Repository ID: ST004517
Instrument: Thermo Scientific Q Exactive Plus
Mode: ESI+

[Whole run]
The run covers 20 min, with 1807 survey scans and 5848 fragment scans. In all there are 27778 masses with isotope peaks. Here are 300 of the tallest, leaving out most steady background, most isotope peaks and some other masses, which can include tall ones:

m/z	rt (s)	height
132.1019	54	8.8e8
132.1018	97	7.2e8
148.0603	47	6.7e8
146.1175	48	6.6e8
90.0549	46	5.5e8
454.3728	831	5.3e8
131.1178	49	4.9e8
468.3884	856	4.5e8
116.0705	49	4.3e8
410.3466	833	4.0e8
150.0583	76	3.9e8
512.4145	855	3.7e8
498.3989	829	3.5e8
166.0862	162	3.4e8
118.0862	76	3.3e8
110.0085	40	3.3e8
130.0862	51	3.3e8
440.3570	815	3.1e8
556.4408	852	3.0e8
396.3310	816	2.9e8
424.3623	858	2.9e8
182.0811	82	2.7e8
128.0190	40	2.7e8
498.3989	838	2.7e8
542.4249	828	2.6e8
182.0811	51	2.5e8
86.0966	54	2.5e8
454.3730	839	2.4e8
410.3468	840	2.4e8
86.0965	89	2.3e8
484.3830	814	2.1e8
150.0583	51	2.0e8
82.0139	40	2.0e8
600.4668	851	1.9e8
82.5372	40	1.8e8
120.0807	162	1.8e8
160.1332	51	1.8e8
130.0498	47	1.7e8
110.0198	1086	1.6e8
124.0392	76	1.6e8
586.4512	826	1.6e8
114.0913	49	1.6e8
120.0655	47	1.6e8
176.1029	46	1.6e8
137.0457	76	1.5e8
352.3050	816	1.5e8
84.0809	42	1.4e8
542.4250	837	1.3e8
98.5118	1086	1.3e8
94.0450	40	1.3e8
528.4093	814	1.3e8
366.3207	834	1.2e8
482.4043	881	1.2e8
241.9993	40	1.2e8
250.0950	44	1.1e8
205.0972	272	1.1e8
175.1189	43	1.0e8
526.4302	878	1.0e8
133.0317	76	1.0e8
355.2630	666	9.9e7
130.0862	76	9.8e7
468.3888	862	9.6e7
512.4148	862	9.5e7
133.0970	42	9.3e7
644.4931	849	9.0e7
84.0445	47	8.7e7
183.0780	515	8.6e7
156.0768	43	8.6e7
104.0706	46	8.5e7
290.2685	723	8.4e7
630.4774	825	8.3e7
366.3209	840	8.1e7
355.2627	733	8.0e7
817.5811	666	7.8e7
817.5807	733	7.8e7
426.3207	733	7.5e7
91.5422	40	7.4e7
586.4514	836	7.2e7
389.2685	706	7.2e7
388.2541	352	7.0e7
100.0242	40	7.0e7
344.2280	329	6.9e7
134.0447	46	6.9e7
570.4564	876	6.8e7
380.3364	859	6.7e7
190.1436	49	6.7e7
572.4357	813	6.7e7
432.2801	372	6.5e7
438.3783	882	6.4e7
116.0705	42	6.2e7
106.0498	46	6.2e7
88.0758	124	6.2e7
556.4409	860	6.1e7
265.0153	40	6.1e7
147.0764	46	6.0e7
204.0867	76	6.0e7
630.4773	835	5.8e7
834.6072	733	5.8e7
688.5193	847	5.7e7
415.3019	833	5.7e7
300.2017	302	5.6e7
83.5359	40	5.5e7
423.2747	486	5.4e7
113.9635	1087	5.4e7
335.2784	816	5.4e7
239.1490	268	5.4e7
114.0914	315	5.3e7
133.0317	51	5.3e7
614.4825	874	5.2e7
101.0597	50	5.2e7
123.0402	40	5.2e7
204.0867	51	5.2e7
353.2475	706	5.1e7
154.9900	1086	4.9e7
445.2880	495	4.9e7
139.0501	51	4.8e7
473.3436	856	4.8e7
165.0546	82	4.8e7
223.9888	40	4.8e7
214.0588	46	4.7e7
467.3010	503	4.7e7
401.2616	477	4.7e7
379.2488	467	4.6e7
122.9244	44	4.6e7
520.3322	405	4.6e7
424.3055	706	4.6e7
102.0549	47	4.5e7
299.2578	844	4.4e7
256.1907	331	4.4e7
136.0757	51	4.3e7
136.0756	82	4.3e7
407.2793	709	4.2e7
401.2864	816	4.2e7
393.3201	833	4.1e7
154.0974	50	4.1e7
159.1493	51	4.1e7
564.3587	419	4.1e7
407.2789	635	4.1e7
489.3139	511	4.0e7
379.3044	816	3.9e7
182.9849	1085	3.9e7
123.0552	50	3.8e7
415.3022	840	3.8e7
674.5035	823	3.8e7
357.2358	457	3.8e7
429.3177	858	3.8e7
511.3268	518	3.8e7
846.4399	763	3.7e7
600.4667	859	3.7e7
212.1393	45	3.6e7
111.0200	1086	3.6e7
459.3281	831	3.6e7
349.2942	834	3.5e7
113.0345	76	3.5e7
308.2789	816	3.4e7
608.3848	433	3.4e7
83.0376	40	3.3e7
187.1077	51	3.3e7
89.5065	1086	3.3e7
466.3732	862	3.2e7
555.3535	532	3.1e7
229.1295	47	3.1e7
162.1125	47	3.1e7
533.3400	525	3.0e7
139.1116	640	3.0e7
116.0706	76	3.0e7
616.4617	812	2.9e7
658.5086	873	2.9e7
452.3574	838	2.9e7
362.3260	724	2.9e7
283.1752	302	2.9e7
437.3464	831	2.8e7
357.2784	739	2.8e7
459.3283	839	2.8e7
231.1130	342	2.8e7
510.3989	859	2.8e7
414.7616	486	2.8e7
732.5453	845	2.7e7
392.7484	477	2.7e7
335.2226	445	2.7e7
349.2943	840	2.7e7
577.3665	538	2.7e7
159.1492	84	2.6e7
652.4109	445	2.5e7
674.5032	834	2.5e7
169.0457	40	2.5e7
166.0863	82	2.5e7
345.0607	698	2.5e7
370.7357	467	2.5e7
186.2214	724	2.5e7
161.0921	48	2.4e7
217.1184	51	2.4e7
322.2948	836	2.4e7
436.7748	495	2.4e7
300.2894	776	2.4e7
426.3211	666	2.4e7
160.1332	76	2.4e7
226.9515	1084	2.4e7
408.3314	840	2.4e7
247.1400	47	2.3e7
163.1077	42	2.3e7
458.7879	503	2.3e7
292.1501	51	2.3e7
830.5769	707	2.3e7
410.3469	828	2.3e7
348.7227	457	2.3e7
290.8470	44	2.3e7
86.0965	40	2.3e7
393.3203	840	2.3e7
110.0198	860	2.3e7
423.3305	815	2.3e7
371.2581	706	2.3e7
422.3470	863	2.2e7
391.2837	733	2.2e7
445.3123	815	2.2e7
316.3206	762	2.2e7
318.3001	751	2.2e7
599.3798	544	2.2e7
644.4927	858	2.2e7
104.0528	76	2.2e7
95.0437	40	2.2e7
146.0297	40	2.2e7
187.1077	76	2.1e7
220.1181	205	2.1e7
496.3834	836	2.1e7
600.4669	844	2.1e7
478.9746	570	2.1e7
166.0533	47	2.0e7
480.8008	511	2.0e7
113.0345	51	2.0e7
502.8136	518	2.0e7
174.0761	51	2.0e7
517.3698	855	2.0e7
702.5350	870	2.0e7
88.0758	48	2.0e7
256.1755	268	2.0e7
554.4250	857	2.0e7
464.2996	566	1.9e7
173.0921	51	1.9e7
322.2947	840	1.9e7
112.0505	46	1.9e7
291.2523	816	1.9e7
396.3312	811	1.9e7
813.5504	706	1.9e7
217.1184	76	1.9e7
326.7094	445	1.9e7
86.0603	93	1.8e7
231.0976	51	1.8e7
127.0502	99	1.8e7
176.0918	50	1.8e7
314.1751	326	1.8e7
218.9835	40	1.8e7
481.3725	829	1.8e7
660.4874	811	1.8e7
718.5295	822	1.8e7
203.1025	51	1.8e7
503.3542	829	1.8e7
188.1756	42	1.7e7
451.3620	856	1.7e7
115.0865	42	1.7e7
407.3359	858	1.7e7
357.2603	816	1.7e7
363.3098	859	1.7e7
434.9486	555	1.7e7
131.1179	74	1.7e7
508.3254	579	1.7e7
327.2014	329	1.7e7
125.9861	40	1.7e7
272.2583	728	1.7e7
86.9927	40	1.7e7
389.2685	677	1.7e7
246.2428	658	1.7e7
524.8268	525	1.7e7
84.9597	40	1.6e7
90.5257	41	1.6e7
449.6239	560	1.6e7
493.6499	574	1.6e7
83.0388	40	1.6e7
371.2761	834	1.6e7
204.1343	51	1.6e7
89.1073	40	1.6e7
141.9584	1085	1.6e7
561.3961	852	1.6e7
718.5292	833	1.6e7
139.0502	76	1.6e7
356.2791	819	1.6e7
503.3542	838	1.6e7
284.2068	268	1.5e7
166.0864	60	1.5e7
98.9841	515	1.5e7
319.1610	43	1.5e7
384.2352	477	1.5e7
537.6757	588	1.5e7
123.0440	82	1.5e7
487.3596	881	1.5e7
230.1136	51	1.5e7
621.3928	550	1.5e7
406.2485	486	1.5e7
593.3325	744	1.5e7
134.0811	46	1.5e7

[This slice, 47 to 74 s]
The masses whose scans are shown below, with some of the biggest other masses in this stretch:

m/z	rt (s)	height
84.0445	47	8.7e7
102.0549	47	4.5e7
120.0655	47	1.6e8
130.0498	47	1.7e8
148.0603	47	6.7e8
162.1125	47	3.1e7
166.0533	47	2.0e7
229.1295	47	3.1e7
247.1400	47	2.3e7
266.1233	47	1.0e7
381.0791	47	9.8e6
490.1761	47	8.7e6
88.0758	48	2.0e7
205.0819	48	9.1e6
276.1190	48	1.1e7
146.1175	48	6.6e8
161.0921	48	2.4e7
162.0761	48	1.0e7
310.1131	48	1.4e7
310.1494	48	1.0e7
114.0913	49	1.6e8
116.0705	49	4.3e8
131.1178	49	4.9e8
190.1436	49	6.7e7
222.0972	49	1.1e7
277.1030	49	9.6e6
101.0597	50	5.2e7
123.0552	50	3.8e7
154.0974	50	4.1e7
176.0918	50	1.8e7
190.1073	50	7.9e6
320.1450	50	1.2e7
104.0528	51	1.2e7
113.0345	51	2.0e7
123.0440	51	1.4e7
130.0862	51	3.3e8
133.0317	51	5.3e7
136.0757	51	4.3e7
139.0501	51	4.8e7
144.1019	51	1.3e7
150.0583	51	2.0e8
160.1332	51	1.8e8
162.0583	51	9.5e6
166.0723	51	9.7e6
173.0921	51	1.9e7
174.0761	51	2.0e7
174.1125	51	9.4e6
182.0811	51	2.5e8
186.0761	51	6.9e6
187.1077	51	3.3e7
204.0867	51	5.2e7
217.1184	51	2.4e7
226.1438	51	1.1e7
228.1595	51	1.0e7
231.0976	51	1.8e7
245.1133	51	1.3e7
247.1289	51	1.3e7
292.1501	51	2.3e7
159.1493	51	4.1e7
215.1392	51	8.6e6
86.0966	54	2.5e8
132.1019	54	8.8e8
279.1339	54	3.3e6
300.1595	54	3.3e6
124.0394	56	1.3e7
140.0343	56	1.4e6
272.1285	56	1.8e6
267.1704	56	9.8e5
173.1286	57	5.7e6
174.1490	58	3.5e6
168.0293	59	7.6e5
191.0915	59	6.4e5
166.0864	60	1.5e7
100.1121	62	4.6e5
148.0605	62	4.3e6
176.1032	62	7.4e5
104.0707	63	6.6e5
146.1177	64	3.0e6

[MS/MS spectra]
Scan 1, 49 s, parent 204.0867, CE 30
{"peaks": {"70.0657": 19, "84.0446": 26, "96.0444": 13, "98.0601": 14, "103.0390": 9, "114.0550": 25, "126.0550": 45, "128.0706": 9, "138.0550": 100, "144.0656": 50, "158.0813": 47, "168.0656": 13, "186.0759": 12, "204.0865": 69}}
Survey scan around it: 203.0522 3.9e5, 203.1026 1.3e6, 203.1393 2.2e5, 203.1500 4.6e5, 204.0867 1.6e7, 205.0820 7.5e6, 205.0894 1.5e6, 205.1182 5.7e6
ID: [M+H-H2O]+ of C8H15NO6; probably N-acetylglucosamine, CC(=O)NC1C(O)OC(CO)C(O)C1O or a near isomer. Class: Organooxygen compounds.
Possible structures for C8H15NO6 [M+H-H2O]+ (probability):
- N-acetylglucosamine, CC(=O)NC1C(O)OC(CO)C(O)C1O 42%
- N-Acetyl-D-Mannosamine, CC(=O)NC(C=O)C(O)C(O)C(O)CO 5%
- CC(=O)NC1C(O)C(O)OC(CO)C1O 4%
- none of these 49%

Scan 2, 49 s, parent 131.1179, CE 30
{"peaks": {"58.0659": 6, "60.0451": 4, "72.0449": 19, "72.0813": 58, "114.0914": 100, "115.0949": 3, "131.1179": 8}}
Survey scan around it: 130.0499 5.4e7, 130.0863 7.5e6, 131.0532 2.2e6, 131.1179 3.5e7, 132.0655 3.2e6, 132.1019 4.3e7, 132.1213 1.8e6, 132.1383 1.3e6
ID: C6H14N2O, seen as [M+H]+. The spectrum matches N-acetylputrescine, CC(=O)NCCCCN (MSI level 2). Class: Carboximidic acids and derivatives.

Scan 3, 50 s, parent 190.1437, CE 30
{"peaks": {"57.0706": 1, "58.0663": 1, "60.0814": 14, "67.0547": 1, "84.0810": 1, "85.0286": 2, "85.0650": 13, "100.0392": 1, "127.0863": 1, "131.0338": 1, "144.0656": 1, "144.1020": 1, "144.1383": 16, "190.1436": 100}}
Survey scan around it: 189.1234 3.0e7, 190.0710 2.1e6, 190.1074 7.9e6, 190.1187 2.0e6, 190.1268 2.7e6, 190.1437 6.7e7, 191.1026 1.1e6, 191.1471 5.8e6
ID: Ion formula C9H20NO3+; adduct and structure open.

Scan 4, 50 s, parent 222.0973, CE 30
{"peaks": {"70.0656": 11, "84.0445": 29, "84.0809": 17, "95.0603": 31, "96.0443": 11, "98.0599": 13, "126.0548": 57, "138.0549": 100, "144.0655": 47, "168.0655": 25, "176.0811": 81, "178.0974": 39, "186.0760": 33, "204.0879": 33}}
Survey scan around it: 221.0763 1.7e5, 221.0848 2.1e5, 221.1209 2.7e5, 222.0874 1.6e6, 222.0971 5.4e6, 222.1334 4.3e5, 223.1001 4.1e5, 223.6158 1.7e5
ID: Comes out with scan 1, and the two masses fit one molecule, C8H15NO6, as [M+H-H2O]+ there and [M+H]+ here. [M+H]+ of C8H15NO6; probably N-acetylglucosamine, CC(=O)NC1C(O)OC(CO)C(O)C1O or a near isomer. Class: Organooxygen compounds.

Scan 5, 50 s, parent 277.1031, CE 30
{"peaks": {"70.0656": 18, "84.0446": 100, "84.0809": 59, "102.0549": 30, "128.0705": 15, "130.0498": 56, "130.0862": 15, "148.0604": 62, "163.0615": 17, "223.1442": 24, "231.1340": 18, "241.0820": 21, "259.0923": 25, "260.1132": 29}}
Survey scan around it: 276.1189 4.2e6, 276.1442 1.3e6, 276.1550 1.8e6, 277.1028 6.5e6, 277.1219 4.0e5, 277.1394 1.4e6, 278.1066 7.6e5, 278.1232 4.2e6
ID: Tentatively .gamma.-Glutamyl-L-glutamic Acid, NC(CCC(=O)NC(CCC(=O)O)C(=O)O)C(=O)O (C10H16N2O7, [M+H]+). Class: Carboxylic acids and derivatives.
Possible structures for C10H16N2O7 [M+H]+ (probability):
- .gamma.-Glutamyl-L-glutamic Acid, NC(CCC(=O)NC(CCC(=O)O)C(=O)O)C(=O)O 52%
- Glu-glu, NC(CCC(=O)O)C(=O)NC(CCC(=O)O)C(=O)O 9%
- none of these 39%

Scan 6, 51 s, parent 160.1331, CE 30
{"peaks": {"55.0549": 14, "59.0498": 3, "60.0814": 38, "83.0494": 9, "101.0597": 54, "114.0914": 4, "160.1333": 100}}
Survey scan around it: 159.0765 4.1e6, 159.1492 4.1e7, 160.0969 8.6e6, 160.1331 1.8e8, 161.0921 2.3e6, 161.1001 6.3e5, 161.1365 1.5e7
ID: Ion formula C8H18NO2+; adduct and structure open.

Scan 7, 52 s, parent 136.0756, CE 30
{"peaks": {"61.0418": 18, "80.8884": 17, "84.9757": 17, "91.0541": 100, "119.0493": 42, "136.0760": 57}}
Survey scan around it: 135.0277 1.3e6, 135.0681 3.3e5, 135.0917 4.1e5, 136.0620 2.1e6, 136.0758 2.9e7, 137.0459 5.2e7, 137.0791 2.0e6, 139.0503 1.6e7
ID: Ion formula C8H10NO+; adduct and structure open. May be an in-source fragment.

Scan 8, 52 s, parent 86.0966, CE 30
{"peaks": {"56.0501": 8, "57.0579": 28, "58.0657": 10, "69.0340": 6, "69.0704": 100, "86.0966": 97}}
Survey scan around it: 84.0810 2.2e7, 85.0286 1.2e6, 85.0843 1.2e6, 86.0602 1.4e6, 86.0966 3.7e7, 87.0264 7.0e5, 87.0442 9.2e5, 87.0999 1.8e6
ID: Ion formula C5H12N+; adduct and structure open.

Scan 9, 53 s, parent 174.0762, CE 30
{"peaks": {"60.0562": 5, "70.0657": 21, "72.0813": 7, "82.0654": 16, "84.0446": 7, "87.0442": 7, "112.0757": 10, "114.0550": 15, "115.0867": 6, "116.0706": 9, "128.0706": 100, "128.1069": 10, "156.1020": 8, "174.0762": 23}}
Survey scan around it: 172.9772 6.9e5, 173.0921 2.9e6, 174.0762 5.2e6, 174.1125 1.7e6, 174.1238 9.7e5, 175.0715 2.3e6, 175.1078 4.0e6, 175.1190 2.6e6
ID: Likely formula C7H11NO4 ([M+H]+, ion C7H12NO4+). Class: Carboxylic acids and derivatives.
Possible structures for C7H11NO4 [M+H]+ (probability):
- 2,6-Piperidinedicarboxylic acid, O=C(O)C1CCCC(C(=O)O)N1 14%
- none of these 86%

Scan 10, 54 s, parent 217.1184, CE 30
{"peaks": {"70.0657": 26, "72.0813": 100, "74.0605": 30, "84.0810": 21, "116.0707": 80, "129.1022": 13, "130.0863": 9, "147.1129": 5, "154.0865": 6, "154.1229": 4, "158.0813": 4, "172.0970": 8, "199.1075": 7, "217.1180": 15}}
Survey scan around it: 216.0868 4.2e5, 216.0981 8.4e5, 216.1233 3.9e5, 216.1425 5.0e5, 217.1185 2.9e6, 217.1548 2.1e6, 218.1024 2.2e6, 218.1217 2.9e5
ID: Likely formula C9H16N2O4 ([M+H]+, ion C9H17N2O4+).

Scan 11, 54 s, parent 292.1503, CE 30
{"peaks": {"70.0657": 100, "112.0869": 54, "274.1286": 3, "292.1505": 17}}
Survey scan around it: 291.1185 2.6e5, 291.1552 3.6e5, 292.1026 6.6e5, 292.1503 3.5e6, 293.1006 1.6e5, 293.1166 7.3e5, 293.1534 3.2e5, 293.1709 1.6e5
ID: Formula candidates: C11H22N3O6+, score 0.83. Top candidate: [M+H]+ of C11H21N3O6. Losses from the precursor: C6H12O6 to 112.0869. By mass alone: 112.0869 C5H10N3+, 70.0657 C4H8N+. Often a marker: 70.0657 (proline immonium); isomers are possible.

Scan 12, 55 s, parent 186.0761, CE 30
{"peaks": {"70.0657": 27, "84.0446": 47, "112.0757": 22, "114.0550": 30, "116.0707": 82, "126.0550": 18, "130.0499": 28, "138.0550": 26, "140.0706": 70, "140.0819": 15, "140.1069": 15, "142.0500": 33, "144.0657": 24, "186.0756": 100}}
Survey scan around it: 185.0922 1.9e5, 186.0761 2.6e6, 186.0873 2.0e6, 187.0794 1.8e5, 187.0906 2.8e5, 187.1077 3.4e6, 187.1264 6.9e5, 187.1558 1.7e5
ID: Appears at about the same time as scan 1, and the two masses fit one molecule, C8H15NO6, as [M+H-H2O]+ there and [M+H-2H2O]+ here. The ion is then C8H12NO4+.
Possible structures for C8H11NO4 [M+H]+ (probability):
- 1-(2-oxopropanoyl)pyrrolidine-2-carboxylic acid, CC(=O)C(=O)N1CCCC1C(=O)O 10%
- none of these 90%

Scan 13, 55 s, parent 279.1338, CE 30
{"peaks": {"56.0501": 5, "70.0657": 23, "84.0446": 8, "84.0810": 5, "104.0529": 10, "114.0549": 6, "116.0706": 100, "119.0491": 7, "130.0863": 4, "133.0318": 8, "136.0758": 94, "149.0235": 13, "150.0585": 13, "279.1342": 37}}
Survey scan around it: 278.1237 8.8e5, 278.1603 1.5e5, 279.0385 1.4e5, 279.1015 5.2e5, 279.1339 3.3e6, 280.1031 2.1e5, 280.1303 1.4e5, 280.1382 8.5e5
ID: Likely formula C14H18N2O4 ([M+H]+, ion C14H19N2O4+). Class: Carboxylic acids and derivatives.

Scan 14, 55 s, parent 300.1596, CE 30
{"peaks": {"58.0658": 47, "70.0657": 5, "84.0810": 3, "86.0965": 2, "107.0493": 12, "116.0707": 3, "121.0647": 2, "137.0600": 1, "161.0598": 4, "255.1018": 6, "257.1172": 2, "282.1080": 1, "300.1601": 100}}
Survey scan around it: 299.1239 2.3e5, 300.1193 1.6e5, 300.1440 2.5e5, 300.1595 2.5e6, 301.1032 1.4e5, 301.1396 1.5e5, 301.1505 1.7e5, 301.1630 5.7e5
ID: [M]+ of C18H22NO3, probably C[N+]1(C)CCc2cc(O)c(O)cc2C1Cc1ccc(O)cc1. Class: Isoquinolines and derivatives.
Possible structures for C18H22NO3 [M]+ (probability):
- C[N+]1(C)CCc2cc(O)c(O)cc2C1Cc1ccc(O)cc1 72%
- none of these 28%

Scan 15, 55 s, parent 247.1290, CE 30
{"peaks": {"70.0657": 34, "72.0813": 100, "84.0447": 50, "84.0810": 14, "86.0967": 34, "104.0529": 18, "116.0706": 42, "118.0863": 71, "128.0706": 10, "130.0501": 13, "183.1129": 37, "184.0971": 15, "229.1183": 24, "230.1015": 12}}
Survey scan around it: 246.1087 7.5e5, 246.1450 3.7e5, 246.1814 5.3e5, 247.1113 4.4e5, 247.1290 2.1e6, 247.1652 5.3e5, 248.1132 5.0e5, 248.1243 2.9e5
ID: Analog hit: Pyroglutamylvaline | CC(C)C(NC(=O)C1CCC(=O)N1)C(=O)O | [M+H]+ | delta +18.0106 | +H2O. That gives C10H19N2O5+. Treat the relationship as a lead only.

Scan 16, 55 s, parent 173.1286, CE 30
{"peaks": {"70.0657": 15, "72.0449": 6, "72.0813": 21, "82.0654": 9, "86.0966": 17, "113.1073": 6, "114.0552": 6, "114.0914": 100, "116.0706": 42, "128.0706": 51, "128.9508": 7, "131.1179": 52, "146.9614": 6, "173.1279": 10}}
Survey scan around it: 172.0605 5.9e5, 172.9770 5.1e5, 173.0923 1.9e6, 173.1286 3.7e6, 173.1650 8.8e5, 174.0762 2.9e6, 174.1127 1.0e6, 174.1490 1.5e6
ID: Likely formula C8H16N2O2 ([M+H]+, ion C8H17N2O2+). Class: Carboxylic acids and derivatives.

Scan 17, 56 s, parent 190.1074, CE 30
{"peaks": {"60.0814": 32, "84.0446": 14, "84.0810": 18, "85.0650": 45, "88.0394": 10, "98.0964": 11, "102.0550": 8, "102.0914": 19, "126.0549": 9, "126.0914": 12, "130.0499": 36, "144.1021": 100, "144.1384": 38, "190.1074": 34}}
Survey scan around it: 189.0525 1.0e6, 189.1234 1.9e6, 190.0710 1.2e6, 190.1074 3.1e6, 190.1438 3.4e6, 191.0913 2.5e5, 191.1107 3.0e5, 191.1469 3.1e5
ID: Ion formula C8H16NO4+; adduct and structure open.

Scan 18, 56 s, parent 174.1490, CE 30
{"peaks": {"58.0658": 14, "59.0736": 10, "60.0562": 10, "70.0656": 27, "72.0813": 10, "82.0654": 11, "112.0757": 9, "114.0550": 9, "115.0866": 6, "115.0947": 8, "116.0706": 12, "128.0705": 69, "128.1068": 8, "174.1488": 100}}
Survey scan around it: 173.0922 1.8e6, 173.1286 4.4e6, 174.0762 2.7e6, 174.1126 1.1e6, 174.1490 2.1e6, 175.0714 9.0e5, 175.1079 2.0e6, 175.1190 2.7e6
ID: Ion formula C9H20NO2+; adduct and structure open. The spectrum may be mixed.

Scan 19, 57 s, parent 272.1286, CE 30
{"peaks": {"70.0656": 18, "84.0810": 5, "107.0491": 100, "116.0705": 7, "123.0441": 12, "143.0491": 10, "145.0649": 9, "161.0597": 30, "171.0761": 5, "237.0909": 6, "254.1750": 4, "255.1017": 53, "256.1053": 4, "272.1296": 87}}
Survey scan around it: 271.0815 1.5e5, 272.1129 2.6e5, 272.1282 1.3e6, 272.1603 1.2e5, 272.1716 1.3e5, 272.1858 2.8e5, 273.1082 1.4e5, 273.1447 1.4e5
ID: Tentative: Higenamine (C16H17NO3, [M+H]+), Oc1ccc(CC2NCCc3cc(O)c(O)cc32)cc1, or a close isomer.

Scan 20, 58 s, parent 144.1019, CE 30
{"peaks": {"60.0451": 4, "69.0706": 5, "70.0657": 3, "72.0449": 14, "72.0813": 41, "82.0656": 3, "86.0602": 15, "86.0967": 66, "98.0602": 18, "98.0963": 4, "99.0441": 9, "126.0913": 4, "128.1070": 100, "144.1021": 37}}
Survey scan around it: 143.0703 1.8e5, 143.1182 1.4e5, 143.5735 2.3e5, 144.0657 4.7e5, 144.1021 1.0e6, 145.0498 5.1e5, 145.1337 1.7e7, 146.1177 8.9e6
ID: Ion formula C7H14NO2+; adduct and structure open.

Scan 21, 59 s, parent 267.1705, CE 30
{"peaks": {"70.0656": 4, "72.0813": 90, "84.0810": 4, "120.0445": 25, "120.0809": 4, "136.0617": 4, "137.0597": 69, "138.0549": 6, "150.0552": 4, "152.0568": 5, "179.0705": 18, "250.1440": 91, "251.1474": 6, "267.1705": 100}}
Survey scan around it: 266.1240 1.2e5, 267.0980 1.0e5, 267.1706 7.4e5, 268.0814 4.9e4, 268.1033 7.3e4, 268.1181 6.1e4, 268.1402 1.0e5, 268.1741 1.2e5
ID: Tentatively COc1cc(CCC(=O)NCCCCN)ccc1O or a related isomer (C14H22N2O3, [M+H]+). Class: Phenols.
Possible structures for C14H22N2O3 [M+H]+ (probability):
- COc1cc(CCC(=O)NCCCCN)ccc1O 43%
- none of these 57%

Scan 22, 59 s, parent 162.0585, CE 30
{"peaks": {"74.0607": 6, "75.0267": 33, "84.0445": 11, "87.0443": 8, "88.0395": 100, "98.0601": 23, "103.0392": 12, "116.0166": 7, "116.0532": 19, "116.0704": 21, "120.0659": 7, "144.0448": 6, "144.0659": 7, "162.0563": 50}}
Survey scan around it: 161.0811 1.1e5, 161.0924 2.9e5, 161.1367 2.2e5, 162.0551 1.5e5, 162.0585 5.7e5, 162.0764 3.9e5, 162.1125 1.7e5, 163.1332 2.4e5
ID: Ion formula C6H12NO2S+; adduct and structure open. Class: Carboxylic acids and derivatives.

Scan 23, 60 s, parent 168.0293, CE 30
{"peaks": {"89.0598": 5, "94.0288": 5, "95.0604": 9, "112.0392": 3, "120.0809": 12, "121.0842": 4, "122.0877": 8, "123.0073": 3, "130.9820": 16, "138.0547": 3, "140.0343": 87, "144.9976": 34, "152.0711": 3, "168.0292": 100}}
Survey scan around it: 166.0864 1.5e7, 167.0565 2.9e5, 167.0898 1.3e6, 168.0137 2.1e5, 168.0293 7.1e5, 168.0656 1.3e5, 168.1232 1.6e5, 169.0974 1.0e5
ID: Likely formula C7H5NO4 ([M+H]+, ion C7H6NO4+). Class: Pyridines and derivatives.
Possible structures for C7H5NO4 [M+H]+ (probability):
- 2,6-Pyridinedicarboxylic acid, O=C(O)c1cccc(C(=O)O)n1 34%
- Lutidinic acid, O=C(O)c1ccnc(C(=O)O)c1 10%
- 6-formyl-4-oxo-1H-pyridine-2-carboxylic acid, O=Cc1cc(=O)cc(C(=O)O)[nH]1 5%
- isocinchomeronic acid, O=C(O)c1ccc(C(=O)O)nc1 4%
- 6-formyl-5-hydroxypyridine-2-carboxylic acid, O=Cc1nc(C(=O)O)ccc1O 3%
- none of these 44%

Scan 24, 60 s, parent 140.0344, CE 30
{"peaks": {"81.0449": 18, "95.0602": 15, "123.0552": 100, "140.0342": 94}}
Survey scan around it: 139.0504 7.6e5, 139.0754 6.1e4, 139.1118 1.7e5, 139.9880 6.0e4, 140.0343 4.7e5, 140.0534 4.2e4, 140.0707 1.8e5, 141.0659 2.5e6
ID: Ion formula C6H6NO3+; adduct and structure open. This scan alone may not settle the call. Much of the strong signal is not assigned to this ion.

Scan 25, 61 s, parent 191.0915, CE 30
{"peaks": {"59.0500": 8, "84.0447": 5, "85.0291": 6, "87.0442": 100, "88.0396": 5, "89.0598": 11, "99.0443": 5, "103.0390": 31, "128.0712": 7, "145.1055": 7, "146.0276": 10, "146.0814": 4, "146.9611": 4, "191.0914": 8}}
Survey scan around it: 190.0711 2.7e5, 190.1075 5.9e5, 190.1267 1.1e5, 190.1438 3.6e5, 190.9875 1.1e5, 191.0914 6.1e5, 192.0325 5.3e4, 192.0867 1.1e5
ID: Ion formula C8H15O5+; adduct and structure open. This scan alone may not settle the call.
Possible structures for C8H14O5 [M+H]+ (probability):
- 2-(1,3-dioxolan-2-ylmethoxymethyl)-1,3-dioxolane, C1COC(COCC2OCCO2)O1 15%
- 2-[2-[2-(2-hydroxyethoxy)ethenoxy]ethenoxy]ethanol, OCCOC=COC=COCCO 3%
- none of these 82%

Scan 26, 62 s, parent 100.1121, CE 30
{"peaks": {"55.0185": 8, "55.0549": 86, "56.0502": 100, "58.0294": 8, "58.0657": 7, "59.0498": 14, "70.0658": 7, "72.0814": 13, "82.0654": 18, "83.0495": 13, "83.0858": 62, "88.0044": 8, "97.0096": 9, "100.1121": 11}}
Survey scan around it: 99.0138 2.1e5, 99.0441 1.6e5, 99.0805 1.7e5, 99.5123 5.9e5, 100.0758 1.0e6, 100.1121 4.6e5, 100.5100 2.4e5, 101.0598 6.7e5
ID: Likely formula C6H13N ([M+H]+, ion C6H14N+).
Possible structures for C6H13N [M+H]+ (probability):
- Cyclohexylamine, NC1CCCCC1 43%
- none of these 57%

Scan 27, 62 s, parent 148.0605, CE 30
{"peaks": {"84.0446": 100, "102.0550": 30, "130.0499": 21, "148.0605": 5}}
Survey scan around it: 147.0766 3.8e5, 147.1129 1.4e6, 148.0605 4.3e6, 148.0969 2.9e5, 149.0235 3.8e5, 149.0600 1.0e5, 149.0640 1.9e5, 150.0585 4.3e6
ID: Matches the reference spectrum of glutamic acid. Formula C5H9NO4, ion [M+H]+, structure NC(CCC(=O)O)C(=O)O. Regioisomers cannot be ruled out by MS2. Class: Organic acids and derivatives > Carboxylic acids and derivatives.

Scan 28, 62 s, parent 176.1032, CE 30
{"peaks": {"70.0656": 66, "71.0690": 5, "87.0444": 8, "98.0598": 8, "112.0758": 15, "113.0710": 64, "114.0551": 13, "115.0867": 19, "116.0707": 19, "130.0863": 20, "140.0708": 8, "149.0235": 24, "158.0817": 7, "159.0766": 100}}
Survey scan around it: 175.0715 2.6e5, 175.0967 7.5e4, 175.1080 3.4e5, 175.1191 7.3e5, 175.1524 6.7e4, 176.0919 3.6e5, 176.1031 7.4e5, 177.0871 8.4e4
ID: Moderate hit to Citrulline, C(N)(CCCNC(N)=O)C(=O)O; C6H13N3O3 as [M+H]+. The formula is firmer than the structure.

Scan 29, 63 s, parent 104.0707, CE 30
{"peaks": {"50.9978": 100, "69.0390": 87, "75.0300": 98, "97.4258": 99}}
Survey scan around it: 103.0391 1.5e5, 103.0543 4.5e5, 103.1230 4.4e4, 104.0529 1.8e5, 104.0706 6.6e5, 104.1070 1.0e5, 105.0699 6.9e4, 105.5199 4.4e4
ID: Ion formula C4H10NO2+; adduct and structure open. Much of the strong signal is not assigned to this ion.

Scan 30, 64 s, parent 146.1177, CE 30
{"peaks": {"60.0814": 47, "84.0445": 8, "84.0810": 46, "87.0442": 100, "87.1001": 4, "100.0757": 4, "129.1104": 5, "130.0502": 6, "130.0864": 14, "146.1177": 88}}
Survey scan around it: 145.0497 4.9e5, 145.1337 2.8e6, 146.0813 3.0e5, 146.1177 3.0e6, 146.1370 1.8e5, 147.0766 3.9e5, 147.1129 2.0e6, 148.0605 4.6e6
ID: Ion formula C7H16NO2+; adduct and structure open.

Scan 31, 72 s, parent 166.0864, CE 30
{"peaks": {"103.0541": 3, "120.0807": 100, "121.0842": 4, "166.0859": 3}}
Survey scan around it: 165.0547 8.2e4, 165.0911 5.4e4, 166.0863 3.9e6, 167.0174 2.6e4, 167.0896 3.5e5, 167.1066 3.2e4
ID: Phenylalanine, C9H11NO2, [M+H]+, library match (level 2). SMILES NC(Cc1ccccc1)C(=O)O Regioisomers cannot be ruled out by MS2.

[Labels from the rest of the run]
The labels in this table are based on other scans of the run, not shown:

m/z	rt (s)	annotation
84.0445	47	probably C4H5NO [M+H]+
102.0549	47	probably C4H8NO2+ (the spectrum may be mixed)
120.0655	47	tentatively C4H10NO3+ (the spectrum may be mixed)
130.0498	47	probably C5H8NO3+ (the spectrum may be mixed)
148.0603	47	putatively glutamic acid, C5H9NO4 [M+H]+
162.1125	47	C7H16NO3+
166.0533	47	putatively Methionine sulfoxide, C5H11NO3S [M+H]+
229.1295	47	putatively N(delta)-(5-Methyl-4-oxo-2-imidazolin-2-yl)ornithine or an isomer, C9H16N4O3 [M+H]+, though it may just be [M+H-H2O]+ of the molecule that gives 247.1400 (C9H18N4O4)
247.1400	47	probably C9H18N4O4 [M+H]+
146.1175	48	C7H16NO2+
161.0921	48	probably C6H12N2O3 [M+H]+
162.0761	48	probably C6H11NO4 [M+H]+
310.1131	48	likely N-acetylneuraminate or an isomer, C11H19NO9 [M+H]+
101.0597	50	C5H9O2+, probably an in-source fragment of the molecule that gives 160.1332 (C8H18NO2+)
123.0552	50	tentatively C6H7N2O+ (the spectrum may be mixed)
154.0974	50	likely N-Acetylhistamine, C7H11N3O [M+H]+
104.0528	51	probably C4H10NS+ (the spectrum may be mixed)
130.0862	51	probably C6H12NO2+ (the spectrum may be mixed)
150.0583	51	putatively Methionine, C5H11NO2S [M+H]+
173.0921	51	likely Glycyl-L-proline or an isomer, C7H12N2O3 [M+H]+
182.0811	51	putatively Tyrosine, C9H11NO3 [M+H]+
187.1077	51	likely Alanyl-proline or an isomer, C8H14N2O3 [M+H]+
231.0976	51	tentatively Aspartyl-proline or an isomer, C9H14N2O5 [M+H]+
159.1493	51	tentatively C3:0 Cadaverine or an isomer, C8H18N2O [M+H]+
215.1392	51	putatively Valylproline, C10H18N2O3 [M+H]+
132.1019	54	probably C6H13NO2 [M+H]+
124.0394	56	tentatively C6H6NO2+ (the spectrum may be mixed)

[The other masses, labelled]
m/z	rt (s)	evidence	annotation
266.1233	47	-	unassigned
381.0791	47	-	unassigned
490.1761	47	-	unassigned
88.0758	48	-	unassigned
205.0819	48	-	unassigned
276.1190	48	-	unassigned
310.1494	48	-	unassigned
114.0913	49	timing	probably [M+H-NH3]+ of the molecule that gives 131.1178 (putatively N-acetylputrescine)
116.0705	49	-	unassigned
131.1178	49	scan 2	putatively N-acetylputrescine, C6H14N2O [M+H]+
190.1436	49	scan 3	C9H20NO3+
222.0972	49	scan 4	likely N-acetylglucosamine or an isomer, C8H15NO6 [M+H]+
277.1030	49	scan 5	tentatively .gamma.-Glutamyl-L-glutamic Acid, C10H16N2O7 [M+H]+
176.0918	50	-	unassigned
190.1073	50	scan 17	C8H16NO4+
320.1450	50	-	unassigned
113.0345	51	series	likely a PEG-type polymer or detergent, one of a series 44.026 Da apart in neutral mass
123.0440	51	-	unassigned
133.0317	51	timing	probably [M+H-NH3]+ of the molecule that gives 150.0583 (putatively Methionine)
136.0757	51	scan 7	C8H10NO+
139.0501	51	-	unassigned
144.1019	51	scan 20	C7H14NO2+
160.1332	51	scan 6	C8H18NO2+
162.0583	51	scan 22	C6H12NO2S+
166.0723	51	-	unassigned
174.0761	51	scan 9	probably C7H11NO4 [M+H]+
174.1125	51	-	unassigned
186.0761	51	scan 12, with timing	probably [M+H-2H2O]+ of the molecule that gives 222.0972 (likely N-acetylglucosamine or an isomer)
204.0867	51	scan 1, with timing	probably [M+H-H2O]+ of the molecule that gives 222.0972 (likely N-acetylglucosamine or an isomer)
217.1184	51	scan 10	probably C9H16N2O4 [M+H]+
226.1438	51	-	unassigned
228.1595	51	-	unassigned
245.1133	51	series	likely a PEG-type polymer or detergent, one of a series 44.026 Da apart in neutral mass
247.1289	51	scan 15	C10H19N2O5+
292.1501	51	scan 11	unassigned
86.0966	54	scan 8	C5H12N+
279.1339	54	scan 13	probably C14H18N2O4 [M+H]+
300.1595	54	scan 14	likely C[N+]1(C)CCc2cc(O)c(O)cc2C1Cc1ccc(O)cc1, C18H22NO3 [M]+
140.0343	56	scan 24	probably C6H6NO3+ (the spectrum may be mixed)
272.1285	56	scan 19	tentatively Higenamine or an isomer, C16H17NO3 [M+H]+
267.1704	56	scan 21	tentatively COc1cc(CCC(=O)NCCCCN)ccc1O or an isomer, C14H22N2O3 [M+H]+
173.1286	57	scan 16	probably C8H16N2O2 [M+H]+
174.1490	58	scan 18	C9H20NO2+ (the spectrum may be mixed)
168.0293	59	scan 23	probably C7H5NO4 [M+H]+
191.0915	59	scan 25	probably C8H15O5+
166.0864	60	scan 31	putatively Phenylalanine, C9H11NO2 [M+H]+
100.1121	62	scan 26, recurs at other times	probably C6H13N [M+H]+ (perhaps background, or a peak's tail)
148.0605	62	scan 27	putatively glutamic acid, C5H9NO4 [M+H]+
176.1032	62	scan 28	tentatively Citrulline or an isomer, C6H13N3O3 [M+H]+
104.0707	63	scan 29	probably C4H10NO2+ (the spectrum may be mixed)
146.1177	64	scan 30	C7H16NO2+

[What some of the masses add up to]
- At 49 s, 2 masses probably come from one molecule, putatively N-acetylputrescine (C6H14N2O): 131.1178 [M+H]+ and 114.0913 [M+H-NH3]+.
- At 49 s, 3 masses probably come from one molecule, likely N-acetylglucosamine or an isomer (C8H15NO6): 222.0972 [M+H]+, 204.0867 [M+H-H2O]+ and 186.0761 [M+H-2H2O]+.
- At 51 s, 2 masses probably come from one molecule, putatively Methionine (C5H11NO2S): 150.0583 [M+H]+ and 133.0317 [M+H-NH3]+.